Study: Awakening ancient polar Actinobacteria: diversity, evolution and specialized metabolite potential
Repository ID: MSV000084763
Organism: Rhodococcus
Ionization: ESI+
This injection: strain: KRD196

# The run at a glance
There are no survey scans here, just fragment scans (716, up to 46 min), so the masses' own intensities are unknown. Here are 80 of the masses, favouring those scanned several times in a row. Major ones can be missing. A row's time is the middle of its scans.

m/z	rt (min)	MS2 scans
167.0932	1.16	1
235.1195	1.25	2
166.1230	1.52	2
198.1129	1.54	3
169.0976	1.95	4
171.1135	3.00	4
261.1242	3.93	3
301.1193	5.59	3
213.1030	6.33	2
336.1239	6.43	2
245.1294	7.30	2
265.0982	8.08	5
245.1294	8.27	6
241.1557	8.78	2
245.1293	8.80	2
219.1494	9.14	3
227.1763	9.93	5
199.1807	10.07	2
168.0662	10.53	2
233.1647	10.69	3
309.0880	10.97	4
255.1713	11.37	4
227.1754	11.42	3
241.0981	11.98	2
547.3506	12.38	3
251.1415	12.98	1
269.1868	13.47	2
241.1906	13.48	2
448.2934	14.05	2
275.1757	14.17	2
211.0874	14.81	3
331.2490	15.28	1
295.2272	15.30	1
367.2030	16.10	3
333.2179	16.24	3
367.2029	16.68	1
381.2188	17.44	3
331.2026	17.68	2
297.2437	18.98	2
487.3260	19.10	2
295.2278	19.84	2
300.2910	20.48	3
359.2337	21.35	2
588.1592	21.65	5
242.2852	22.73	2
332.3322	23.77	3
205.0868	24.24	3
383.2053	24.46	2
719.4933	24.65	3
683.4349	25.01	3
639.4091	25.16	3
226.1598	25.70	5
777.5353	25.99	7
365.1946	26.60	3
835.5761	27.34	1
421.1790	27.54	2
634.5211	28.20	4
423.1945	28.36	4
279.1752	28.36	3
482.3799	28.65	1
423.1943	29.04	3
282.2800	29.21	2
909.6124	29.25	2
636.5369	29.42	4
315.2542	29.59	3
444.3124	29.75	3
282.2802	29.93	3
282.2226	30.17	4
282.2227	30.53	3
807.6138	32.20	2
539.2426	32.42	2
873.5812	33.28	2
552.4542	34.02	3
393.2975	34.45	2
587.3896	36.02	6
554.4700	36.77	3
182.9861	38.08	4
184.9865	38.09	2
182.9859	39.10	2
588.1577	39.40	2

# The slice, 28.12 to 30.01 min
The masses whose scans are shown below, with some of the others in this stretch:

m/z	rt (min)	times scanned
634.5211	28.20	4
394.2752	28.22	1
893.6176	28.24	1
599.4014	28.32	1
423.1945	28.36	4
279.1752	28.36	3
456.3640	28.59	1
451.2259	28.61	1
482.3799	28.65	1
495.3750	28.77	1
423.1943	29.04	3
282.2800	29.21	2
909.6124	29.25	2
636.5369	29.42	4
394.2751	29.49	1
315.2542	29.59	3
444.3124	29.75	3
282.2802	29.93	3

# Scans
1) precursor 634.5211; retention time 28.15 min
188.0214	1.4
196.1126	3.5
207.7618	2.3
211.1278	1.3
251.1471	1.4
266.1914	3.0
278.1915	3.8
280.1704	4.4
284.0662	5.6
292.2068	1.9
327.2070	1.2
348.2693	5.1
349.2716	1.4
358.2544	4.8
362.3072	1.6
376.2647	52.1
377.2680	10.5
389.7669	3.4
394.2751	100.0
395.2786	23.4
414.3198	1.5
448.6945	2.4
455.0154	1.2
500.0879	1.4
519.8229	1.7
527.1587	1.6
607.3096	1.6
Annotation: Ranked ion formulas (unconfirmed): C42H68NO3+ 0.66. Assuming C42H68NO3+: fragments: 394.2751 C26H36NO2+, 376.2647 C26H34NO+, 348.2693 C25H34N+, 280.1704 C19H22NO+. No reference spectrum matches.

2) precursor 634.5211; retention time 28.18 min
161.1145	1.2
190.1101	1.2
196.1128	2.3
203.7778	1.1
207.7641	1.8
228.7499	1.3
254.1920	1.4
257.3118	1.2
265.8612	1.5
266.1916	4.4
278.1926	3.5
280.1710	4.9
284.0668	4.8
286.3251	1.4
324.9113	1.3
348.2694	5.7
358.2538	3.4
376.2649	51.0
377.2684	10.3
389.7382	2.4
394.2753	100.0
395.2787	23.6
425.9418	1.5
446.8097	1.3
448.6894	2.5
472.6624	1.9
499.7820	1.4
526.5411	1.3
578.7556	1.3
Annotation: Ranked ion formulas (unconfirmed): C42H68NO3+ 0.59. Assuming C42H68NO3+: fragment formulas: 394.2753 C26H36NO2+, 376.2649 C26H34NO+, 348.2694 C25H34N+, 280.1710 C19H22NO+, 266.1916 C19H24N+. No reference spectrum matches.

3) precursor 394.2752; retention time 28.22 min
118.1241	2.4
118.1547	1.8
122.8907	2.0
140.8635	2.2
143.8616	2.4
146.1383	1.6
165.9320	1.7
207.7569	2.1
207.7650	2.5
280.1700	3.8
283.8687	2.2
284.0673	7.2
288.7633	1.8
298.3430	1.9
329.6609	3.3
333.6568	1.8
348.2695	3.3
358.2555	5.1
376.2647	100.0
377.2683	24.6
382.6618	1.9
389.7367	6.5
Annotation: Precursor loses H2O to 376.2647. Ranked ion formulas (unconfirmed): C26H36NO2+ 0.74. Top candidate: [M+H]+ of C26H35NO2. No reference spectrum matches.

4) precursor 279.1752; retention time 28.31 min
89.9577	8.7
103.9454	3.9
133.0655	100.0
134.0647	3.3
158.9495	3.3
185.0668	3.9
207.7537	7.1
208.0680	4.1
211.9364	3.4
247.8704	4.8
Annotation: Best ion formula, uncertain: C20H23O+. This scan alone may not settle the call. (p = 0.80).
Fragment ions: m/z 133.0655 C9H9O+

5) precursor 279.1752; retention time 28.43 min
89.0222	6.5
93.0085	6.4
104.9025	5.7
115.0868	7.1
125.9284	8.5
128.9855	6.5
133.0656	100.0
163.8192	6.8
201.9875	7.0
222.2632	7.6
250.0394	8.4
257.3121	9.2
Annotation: Best ion formula, uncertain: C20H23O+. This scan alone may not settle the call. (p = 0.82).
Fragment ions: m/z 133.0656 C9H9O+

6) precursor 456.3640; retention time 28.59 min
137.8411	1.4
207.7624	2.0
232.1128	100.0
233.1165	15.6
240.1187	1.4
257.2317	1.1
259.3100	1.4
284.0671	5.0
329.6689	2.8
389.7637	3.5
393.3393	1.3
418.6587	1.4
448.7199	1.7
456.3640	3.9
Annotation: Ranked ion formulas (unconfirmed): C33H46N+ 0.37. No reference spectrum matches.

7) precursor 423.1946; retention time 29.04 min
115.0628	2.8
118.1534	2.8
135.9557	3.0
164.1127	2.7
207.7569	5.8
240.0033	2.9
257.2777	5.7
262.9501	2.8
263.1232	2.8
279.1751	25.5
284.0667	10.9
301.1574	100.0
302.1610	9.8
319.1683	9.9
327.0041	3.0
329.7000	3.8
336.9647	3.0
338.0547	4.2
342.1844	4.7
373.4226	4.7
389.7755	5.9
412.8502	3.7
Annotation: Ranked ion formulas (unconfirmed): C22H32O6P+ 0.14. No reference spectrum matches.

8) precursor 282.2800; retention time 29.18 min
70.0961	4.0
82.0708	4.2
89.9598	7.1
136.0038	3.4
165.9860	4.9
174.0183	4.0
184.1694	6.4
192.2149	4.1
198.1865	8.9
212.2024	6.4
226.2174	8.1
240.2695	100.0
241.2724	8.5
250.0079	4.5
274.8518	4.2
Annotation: Likely formula C18H35NO ([M+H]+, ion C18H36NO+). This scan alone may not settle the call. (p = 0.72).
Fragment ions: m/z 240.2695 C16H34N+ (loss of C2H2O); m/z 226.2174 C14H28NO+ (loss of C4H8); m/z 198.1865 C12H24NO+ (loss of C6H12); m/z 184.1694 C11H22NO+ (loss of C7H14)

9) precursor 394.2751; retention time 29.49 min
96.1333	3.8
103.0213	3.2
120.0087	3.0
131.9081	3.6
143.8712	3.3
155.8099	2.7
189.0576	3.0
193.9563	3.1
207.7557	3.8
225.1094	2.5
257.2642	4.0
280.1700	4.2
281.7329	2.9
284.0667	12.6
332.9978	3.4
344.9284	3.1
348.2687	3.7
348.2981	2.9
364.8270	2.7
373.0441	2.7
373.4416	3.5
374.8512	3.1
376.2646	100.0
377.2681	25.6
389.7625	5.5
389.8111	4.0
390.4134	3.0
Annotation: Precursor loses H2O to 376.2646. Ranked ion formulas (unconfirmed): C26H36NO2+ 0.89. Top candidate: [M+H]+ of C26H35NO2. Assuming C26H36NO2+: peaks explained: 376.2646 C26H34NO+, 280.1700 C19H22NO+. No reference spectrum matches.

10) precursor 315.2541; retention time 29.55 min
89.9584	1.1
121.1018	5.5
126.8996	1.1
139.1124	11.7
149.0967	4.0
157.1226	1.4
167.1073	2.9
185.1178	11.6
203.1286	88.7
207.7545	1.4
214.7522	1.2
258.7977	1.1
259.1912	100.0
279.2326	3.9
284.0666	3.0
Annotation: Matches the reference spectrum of Dibutyl sebacate. Formula C18H34O4, ion [M+H]+, structure CCCCOC(=O)CCCCCCCCC(=O)OCCCC.
Fragment ions: m/z 259.1912 C14H27O4+ (*OC(=O)CCCCCCCCC(=O)OCCCC); m/z 203.1286 C10H19O4+; m/z 185.1178 C10H17O3+; m/z 167.1073 C10H15O2+; m/z 157.1226 C9H17O2+ (*CCCCC(=O)OCCCC); m/z 149.0967 C10H13O+; m/z 139.1124 C9H15O+; m/z 121.1018 C9H13+

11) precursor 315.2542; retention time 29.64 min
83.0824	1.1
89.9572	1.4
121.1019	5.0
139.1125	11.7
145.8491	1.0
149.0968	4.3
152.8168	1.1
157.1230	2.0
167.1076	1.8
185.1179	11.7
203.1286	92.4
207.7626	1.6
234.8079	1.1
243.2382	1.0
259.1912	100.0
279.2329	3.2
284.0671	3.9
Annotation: [M+H]+, C18H34O4, CCCCOC(=O)CCCCCCCCC(=O)OCCCC, Dibutyl sebacate [level 2].
Fragment ions: m/z 259.1912 C14H27O4+ (*OC(=O)CCCCCCCCC(=O)OCCCC); m/z 203.1286 C10H19O4+; m/z 185.1179 C10H17O3+; m/z 167.1076 C10H15O2+; m/z 157.1230 C9H17O2+ (*CCCCC(=O)OCCCC); m/z 149.0968 C10H13O+; m/z 139.1125 C9H15O+; m/z 121.1019 C9H13+

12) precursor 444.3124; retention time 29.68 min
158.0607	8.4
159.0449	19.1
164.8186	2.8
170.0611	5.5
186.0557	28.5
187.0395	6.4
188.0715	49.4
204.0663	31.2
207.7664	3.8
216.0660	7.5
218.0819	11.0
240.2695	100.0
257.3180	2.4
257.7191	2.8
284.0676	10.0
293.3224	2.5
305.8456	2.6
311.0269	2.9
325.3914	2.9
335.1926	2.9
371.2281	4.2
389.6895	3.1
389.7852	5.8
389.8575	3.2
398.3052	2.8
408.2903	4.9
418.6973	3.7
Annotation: The ion is C27H42NO4+. (p = 0.94).
Fragment ions: m/z 408.2903 C27H38NO2+ (loss of 2 H2O); m/z 240.2695 C16H34N+; m/z 218.0819 C12H12NO3+; m/z 216.0660 C12H10NO3+; m/z 204.0663 C11H10NO3+; m/z 188.0715 C11H10NO2+; m/z 187.0395 C11H7O3+; m/z 186.0557 C11H8NO2+; m/z 170.0611 C11H8NO+; m/z 159.0449 C10H7O2+; m/z 158.0607 C10H8NO+

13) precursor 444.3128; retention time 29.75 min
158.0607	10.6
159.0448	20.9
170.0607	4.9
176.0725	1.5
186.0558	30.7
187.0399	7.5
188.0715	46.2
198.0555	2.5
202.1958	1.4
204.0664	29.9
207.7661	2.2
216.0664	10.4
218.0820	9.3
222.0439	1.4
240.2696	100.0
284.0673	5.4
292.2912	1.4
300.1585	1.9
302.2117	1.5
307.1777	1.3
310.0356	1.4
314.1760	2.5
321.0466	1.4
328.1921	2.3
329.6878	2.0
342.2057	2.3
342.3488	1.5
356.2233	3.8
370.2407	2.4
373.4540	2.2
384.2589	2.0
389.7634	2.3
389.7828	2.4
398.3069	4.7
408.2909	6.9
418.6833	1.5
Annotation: The ion is C27H42NO4+. (p = 0.94).
Fragment ions: m/z 408.2909 C27H38NO2+ (loss of 2 H2O); m/z 398.3069 C26H40NO2+ (loss of CH2O2); m/z 240.2696 C16H34N+; m/z 218.0820 C12H12NO3+; m/z 216.0664 C12H10NO3+; m/z 204.0664 C11H10NO3+; m/z 188.0715 C11H10NO2+; m/z 187.0399 C11H7O3+; m/z 186.0558 C11H8NO2+; m/z 170.0607 C11H8NO+; m/z 159.0448 C10H7O2+; m/z 158.0607 C10H8NO+

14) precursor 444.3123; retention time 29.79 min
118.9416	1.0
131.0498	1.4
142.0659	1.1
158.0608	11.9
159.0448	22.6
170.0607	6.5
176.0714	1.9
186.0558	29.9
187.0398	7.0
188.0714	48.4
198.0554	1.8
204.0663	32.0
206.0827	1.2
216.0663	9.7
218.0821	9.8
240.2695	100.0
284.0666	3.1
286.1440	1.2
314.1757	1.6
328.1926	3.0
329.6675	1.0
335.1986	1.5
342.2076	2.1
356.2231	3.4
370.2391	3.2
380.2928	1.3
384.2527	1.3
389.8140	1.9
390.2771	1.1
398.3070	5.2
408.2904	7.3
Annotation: The ion is C27H42NO4+. (p = 0.94).
Fragment ions: m/z 408.2904 C27H38NO2+ (loss of 2 H2O); m/z 398.3070 C26H40NO2+ (loss of CH2O2); m/z 240.2695 C16H34N+; m/z 218.0821 C12H12NO3+; m/z 216.0663 C12H10NO3+; m/z 204.0663 C11H10NO3+; m/z 188.0714 C11H10NO2+; m/z 187.0398 C11H7O3+; m/z 186.0558 C11H8NO2+; m/z 170.0607 C11H8NO+; m/z 159.0448 C10H7O2+; m/z 158.0608 C10H8NO+

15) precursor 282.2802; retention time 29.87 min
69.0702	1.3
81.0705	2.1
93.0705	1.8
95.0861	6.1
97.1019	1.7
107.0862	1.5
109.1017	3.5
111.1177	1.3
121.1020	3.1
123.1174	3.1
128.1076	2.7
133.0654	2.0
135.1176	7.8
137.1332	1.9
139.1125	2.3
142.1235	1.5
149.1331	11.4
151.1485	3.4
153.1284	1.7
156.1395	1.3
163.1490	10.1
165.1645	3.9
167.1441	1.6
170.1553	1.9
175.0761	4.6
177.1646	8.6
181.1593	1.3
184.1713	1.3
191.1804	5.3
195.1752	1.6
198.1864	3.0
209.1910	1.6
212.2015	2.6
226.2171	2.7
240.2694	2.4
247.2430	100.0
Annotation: The ion is C18H36NO+. (p = 1.00). Class: Fatty Acyls.
Fragment ions: m/z 247.2430 C18H31+ (loss of H2O + NH3); m/z 149.1331 C11H17+; m/z 135.1176 C10H15+; m/z 95.0861 C7H11+

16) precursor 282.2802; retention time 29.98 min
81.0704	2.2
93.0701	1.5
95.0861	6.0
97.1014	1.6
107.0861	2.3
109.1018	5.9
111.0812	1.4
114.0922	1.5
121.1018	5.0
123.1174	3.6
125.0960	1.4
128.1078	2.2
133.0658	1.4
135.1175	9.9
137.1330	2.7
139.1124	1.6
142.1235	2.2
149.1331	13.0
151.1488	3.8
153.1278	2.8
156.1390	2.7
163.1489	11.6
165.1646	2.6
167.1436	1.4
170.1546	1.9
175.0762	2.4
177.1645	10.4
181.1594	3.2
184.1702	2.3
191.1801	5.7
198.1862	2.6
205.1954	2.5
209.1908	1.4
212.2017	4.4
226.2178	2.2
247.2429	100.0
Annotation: The ion is C18H36NO+. (p = 1.00).
Fragment ions: m/z 247.2429 C18H31+ (loss of H2O + NH3); m/z 212.2017 C13H26NO+ (loss of C5H10); m/z 149.1331 C11H17+; m/z 135.1175 C10H15+; m/z 121.1018 C9H13+; m/z 109.1018 C8H13+; m/z 95.0861 C7H11+

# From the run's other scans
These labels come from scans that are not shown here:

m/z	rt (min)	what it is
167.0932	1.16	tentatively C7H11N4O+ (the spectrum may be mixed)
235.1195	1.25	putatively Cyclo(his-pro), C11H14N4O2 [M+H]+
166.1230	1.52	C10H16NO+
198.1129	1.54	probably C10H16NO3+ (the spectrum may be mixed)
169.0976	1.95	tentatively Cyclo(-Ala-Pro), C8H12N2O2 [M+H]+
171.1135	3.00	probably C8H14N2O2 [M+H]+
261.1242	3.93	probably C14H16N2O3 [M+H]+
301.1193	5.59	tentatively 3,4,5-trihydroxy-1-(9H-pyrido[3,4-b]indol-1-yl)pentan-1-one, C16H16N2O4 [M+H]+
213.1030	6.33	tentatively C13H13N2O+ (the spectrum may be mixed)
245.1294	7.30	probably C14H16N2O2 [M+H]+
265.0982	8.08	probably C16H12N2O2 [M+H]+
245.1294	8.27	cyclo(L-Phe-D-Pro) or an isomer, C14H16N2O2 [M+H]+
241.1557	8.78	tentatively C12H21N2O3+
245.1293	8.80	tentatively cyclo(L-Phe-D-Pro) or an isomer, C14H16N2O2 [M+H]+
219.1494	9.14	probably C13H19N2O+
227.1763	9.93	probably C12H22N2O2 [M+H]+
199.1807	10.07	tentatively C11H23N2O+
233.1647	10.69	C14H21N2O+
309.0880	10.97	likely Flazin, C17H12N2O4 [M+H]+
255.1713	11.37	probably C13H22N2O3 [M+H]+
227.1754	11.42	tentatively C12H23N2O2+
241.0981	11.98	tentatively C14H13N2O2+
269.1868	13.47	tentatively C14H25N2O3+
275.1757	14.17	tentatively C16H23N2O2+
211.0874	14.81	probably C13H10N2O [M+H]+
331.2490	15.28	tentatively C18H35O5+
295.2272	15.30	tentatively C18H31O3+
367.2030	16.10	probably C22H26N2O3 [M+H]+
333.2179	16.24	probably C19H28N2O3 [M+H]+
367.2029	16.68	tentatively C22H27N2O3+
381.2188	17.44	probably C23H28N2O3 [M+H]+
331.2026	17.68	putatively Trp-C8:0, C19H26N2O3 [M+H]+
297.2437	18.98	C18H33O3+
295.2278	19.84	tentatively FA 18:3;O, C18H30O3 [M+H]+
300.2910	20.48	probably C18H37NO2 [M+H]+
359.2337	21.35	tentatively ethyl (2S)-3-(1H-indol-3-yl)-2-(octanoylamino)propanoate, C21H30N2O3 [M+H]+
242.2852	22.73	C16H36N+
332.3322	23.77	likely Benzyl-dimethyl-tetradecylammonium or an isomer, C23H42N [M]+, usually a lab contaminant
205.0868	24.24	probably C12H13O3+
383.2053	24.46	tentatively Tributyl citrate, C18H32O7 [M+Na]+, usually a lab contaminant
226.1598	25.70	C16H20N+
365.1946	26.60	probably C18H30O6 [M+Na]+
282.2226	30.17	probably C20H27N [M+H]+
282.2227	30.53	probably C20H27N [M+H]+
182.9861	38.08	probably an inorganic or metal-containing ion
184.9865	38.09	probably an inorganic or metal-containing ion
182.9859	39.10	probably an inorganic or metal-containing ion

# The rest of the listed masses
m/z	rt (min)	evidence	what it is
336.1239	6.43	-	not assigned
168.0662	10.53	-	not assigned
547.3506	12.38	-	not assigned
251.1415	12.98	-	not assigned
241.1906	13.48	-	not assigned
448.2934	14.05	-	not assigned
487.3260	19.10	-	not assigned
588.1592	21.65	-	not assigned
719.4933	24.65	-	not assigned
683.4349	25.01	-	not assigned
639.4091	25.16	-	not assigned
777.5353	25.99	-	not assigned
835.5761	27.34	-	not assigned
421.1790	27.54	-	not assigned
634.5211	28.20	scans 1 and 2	not assigned
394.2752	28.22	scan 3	not assigned
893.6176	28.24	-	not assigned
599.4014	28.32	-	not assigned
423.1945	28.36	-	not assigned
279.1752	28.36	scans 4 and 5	tentatively C20H23O+
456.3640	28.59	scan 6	not assigned
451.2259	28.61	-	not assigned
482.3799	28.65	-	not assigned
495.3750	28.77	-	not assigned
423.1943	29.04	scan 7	not assigned
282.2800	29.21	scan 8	probably C18H35NO [M+H]+
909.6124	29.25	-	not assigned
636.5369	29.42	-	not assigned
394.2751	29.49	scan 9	not assigned
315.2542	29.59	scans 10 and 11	putatively Dibutyl sebacate, C18H34O4 [M+H]+, usually a lab contaminant
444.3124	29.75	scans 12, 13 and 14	C27H42NO4+
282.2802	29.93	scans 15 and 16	C18H36NO+
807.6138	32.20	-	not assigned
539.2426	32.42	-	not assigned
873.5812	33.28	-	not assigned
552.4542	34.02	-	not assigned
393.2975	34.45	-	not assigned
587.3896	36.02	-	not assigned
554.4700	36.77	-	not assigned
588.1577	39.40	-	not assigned